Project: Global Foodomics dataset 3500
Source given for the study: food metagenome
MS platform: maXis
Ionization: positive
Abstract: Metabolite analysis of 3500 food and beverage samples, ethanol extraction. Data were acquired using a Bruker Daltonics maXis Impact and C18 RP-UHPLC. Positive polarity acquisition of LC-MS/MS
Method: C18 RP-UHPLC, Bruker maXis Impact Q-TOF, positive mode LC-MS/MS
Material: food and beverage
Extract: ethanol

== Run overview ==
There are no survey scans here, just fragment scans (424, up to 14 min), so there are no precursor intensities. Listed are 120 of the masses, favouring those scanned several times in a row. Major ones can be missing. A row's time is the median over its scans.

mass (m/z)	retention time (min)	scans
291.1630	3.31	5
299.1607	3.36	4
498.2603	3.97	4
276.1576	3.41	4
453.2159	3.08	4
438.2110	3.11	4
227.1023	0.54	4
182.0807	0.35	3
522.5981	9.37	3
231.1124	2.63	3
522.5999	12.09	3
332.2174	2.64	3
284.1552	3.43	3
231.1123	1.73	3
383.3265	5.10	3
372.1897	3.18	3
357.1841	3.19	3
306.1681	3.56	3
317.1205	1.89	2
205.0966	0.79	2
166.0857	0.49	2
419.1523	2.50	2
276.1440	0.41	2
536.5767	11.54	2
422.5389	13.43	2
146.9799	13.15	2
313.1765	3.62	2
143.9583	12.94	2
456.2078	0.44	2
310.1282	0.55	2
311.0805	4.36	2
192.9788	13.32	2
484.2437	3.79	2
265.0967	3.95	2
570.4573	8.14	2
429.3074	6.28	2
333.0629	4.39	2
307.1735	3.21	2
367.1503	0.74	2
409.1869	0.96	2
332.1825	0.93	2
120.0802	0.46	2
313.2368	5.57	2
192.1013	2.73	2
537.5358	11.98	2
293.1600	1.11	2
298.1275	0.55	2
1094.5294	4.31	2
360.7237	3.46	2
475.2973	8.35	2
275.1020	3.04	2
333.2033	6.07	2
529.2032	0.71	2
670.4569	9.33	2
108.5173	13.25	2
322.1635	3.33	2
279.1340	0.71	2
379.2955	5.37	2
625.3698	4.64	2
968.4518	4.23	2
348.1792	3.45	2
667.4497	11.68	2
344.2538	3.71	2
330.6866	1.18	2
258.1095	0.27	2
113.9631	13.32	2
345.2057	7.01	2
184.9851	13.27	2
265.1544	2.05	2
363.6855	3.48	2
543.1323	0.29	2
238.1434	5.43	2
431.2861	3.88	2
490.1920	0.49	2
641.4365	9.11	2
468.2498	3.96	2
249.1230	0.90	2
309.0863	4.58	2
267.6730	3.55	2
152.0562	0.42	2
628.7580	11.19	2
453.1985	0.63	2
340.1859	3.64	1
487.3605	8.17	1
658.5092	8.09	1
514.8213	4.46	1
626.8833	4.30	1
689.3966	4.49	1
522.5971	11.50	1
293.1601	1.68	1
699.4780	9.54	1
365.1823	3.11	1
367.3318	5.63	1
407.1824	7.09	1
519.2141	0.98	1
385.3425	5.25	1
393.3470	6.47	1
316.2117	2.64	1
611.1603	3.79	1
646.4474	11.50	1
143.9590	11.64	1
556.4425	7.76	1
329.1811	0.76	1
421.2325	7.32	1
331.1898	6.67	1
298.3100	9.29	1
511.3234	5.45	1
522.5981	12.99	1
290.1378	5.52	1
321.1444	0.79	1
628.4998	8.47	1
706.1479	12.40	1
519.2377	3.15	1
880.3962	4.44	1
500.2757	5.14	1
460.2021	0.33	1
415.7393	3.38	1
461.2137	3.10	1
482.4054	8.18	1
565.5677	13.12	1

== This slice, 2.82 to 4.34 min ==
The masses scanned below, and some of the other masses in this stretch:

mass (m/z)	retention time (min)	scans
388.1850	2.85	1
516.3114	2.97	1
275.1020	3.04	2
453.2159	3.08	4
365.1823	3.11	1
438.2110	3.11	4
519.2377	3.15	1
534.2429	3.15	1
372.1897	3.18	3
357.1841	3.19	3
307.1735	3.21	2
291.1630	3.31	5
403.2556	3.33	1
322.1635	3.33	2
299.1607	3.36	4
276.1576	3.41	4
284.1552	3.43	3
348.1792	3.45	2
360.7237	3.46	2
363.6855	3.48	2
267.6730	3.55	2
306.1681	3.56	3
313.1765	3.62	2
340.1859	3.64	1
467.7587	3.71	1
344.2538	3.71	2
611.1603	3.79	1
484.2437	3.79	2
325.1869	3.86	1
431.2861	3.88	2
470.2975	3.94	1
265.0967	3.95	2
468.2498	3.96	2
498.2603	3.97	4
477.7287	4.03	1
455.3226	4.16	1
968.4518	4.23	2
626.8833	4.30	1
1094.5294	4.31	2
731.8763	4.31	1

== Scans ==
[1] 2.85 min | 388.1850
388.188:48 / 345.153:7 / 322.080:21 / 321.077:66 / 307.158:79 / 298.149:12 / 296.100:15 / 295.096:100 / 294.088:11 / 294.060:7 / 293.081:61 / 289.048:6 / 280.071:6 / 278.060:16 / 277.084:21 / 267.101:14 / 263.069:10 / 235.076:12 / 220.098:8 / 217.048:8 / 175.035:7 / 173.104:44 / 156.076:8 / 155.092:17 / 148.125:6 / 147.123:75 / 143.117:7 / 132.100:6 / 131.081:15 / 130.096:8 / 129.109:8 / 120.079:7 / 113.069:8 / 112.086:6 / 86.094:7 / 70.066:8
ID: Low-mass fragments fit 156.076 C6H10N3O2+, 147.123 C5H15N4O+, 130.096 C5H12N3O+, 120.079 C8H10N+, 70.066 C4H8N+.

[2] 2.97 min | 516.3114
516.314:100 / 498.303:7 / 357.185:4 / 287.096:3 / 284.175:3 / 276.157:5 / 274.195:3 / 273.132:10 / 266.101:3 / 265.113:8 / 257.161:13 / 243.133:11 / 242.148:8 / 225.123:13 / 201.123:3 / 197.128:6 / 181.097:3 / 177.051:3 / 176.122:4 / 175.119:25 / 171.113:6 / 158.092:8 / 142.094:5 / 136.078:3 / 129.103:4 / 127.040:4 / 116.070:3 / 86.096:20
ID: C22H42N7O7+; most likely C22H41N7O7 as [M+H]+. No structure assigned. A better scan would help confirm this. Confidence 0.78.

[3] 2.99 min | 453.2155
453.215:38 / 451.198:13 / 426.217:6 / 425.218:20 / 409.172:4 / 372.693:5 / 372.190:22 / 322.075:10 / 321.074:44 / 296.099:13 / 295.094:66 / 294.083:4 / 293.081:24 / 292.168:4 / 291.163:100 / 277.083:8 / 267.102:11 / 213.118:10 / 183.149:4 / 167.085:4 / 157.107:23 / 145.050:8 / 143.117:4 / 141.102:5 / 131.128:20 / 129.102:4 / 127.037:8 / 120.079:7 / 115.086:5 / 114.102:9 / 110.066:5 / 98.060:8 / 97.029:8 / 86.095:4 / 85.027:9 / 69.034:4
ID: Precursor loses CO to 425.218, C6H10O5 to 291.163. Low-mass fragments fit 157.107 C6H13N4O+, 131.128 C5H15N4+, 98.060 C5H8NO+, 85.027 C4H5O2+.

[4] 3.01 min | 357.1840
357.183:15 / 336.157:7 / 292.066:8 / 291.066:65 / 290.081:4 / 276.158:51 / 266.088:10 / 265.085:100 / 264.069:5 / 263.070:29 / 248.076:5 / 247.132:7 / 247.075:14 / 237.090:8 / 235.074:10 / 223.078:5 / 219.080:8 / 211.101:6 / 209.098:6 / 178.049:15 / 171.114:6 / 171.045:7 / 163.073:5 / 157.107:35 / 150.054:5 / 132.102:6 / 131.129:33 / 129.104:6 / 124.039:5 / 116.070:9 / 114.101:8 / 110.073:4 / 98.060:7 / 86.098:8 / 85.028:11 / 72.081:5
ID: Low-mass fragments fit 157.107 C6H13N4O+, 132.102 C6H14NO2+, 131.129 C5H15N4+, 116.070 C5H10NO2+, 85.028 C4H5O2+.

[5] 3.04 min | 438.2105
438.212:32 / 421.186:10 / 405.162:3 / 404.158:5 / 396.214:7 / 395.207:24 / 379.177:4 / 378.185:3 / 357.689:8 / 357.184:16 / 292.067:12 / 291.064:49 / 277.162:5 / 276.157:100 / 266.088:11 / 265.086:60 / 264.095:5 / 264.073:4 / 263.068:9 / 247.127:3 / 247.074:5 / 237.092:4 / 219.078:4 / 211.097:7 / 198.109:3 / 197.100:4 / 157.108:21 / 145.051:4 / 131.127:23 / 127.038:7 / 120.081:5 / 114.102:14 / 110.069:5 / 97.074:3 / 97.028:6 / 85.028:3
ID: Precursor loses C6H10O5 to 276.157. Low-mass fragments fit 157.108 C6H13N4O+.

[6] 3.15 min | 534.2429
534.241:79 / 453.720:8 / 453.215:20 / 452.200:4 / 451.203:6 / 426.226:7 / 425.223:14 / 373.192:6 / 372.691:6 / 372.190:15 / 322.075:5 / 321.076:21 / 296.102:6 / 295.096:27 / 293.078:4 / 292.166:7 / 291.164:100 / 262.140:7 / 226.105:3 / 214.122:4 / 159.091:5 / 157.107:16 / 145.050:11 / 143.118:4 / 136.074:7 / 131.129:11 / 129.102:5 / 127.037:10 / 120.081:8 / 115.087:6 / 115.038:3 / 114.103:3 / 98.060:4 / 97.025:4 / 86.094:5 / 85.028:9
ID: Precursor loses C6H10O5 to 372.190. Low-mass fragments fit 157.107 C6H13N4O+, 131.129 C5H15N4+, 120.081 C8H10N+, 115.087 C5H11N2O+, 85.028 C4H5O2+.

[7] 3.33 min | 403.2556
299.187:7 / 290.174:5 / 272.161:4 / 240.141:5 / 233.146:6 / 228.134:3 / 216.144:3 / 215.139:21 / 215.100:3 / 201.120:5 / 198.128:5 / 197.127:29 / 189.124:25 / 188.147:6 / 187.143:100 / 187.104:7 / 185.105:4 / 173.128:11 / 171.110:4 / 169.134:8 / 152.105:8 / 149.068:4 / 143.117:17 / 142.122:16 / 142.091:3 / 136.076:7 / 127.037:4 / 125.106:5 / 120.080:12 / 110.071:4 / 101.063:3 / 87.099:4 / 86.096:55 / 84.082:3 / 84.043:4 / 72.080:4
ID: Assigned ions: 187.143 C9H19N2O2+, 86.096 C5H12N+. C18H35N4O6+; most likely C18H34N4O6 as [M+H]+. No structure assigned. Confidence 0.78.

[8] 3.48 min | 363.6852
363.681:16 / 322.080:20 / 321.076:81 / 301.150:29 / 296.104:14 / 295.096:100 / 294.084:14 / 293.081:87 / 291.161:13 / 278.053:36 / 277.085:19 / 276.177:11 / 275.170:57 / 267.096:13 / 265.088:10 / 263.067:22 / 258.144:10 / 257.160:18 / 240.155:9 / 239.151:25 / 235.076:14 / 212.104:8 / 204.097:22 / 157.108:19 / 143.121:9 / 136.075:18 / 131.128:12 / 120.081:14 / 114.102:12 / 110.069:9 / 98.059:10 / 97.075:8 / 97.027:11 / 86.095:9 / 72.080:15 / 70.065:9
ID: Low-mass fragments fit 131.128 C5H15N4+, 120.081 C8H10N+, 72.080 C4H10N+, 70.065 C4H8N+.

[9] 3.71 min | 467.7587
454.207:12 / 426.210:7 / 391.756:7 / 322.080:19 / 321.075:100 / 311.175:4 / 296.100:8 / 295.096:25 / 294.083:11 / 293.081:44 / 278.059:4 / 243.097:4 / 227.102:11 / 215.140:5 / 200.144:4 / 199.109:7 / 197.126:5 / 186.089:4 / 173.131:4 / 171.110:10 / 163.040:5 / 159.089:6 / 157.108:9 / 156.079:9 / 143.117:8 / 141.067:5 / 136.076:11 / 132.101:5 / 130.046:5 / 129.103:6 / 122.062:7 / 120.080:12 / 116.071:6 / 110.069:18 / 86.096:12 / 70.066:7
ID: Low-mass fragments fit 136.076 C8H10NO+, 120.080 C8H10N+, 116.071 C5H10NO2+, 86.096 C5H12N+.

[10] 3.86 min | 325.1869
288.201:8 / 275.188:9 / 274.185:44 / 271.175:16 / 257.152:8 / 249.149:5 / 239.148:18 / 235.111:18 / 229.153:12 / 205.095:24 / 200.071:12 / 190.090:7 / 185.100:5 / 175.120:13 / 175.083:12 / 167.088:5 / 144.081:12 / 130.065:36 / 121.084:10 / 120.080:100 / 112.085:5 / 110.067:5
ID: Low-mass fragments fit 130.065 C9H8N+, 120.080 C8H10N+.

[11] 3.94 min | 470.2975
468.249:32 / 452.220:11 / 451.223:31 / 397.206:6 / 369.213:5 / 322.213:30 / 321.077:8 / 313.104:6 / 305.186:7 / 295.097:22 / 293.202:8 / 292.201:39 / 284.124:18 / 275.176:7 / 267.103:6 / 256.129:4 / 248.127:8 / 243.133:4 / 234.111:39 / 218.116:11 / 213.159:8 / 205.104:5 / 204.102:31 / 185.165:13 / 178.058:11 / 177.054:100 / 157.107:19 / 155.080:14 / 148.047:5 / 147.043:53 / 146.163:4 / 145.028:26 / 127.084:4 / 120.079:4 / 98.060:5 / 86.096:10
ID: Tentative composition C22H40N5O6+. A better scan would help confirm this. Confidence 0.61.

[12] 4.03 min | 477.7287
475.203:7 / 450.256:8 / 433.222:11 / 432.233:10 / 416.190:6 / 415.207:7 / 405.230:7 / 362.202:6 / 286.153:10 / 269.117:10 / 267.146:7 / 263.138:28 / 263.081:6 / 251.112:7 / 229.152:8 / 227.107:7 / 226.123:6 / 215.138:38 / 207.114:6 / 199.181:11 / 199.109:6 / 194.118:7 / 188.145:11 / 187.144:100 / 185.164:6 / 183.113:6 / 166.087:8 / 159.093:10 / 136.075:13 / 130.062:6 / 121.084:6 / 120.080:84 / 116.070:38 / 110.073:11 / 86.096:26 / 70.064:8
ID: Low-mass fragments fit 166.087 C9H12NO2+, 120.080 C8H10N+, 116.070 C5H10NO2+, 86.096 C5H12N+, 70.064 C4H8N+.

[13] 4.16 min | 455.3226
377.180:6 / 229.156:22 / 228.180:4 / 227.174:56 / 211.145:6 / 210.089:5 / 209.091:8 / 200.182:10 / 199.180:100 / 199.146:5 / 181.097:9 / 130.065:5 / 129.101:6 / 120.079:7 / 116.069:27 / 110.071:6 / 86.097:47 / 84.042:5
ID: C23H43N4O5+; most likely C23H42N4O5 as [M+H]+. No structure assigned. Confidence 0.96.

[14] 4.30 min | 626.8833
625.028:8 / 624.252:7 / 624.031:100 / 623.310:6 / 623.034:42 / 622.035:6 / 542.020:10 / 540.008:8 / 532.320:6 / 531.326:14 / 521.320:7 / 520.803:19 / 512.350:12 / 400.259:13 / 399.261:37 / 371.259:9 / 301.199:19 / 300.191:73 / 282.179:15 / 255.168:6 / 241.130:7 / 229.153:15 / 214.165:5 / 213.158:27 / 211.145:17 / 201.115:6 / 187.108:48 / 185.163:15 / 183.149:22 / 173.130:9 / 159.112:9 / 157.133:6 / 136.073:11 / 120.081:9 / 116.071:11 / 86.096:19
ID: Low-mass fragments fit 120.081 C8H10N+, 116.071 C5H10NO2+, 86.096 C5H12N+.

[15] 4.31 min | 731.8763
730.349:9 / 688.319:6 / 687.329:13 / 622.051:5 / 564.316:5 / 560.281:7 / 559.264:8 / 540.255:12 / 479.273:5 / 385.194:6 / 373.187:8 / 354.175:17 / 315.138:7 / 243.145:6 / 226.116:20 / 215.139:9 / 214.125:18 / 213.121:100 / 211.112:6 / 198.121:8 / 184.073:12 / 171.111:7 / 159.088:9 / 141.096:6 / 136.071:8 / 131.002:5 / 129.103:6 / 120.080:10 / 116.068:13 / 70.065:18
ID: Low-mass fragments fit 120.080 C8H10N+, 70.065 C4H8N+.

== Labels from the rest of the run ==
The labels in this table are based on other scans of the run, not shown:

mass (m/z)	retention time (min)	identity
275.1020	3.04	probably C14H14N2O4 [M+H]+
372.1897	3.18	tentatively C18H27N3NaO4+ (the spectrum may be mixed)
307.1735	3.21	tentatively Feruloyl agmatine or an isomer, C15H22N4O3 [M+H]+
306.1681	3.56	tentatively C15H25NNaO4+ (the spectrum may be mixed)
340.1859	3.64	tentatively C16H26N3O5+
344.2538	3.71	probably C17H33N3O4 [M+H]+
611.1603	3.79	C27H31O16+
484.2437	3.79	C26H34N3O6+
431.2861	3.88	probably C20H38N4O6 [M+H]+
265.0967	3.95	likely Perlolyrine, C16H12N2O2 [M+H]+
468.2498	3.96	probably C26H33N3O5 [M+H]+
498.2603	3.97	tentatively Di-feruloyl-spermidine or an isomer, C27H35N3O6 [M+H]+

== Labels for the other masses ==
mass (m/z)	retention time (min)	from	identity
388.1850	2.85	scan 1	unassigned
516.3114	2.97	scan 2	probably C22H41N7O7 [M+H]+
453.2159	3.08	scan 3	unassigned
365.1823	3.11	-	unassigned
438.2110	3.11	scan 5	unassigned
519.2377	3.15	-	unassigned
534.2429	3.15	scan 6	unassigned
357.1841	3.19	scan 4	unassigned
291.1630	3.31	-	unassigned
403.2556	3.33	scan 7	probably C18H34N4O6 [M+H]+
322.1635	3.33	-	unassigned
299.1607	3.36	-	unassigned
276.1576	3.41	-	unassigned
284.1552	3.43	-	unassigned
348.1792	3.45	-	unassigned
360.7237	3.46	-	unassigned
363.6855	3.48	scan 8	unassigned
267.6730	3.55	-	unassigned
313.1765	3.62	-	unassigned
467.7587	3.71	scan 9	unassigned
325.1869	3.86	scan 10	unassigned
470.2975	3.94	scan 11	tentatively C22H40N5O6+
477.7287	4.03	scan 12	unassigned
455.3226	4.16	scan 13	probably C23H42N4O5 [M+H]+
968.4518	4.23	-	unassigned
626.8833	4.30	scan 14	unassigned
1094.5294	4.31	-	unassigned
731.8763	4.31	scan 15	unassigned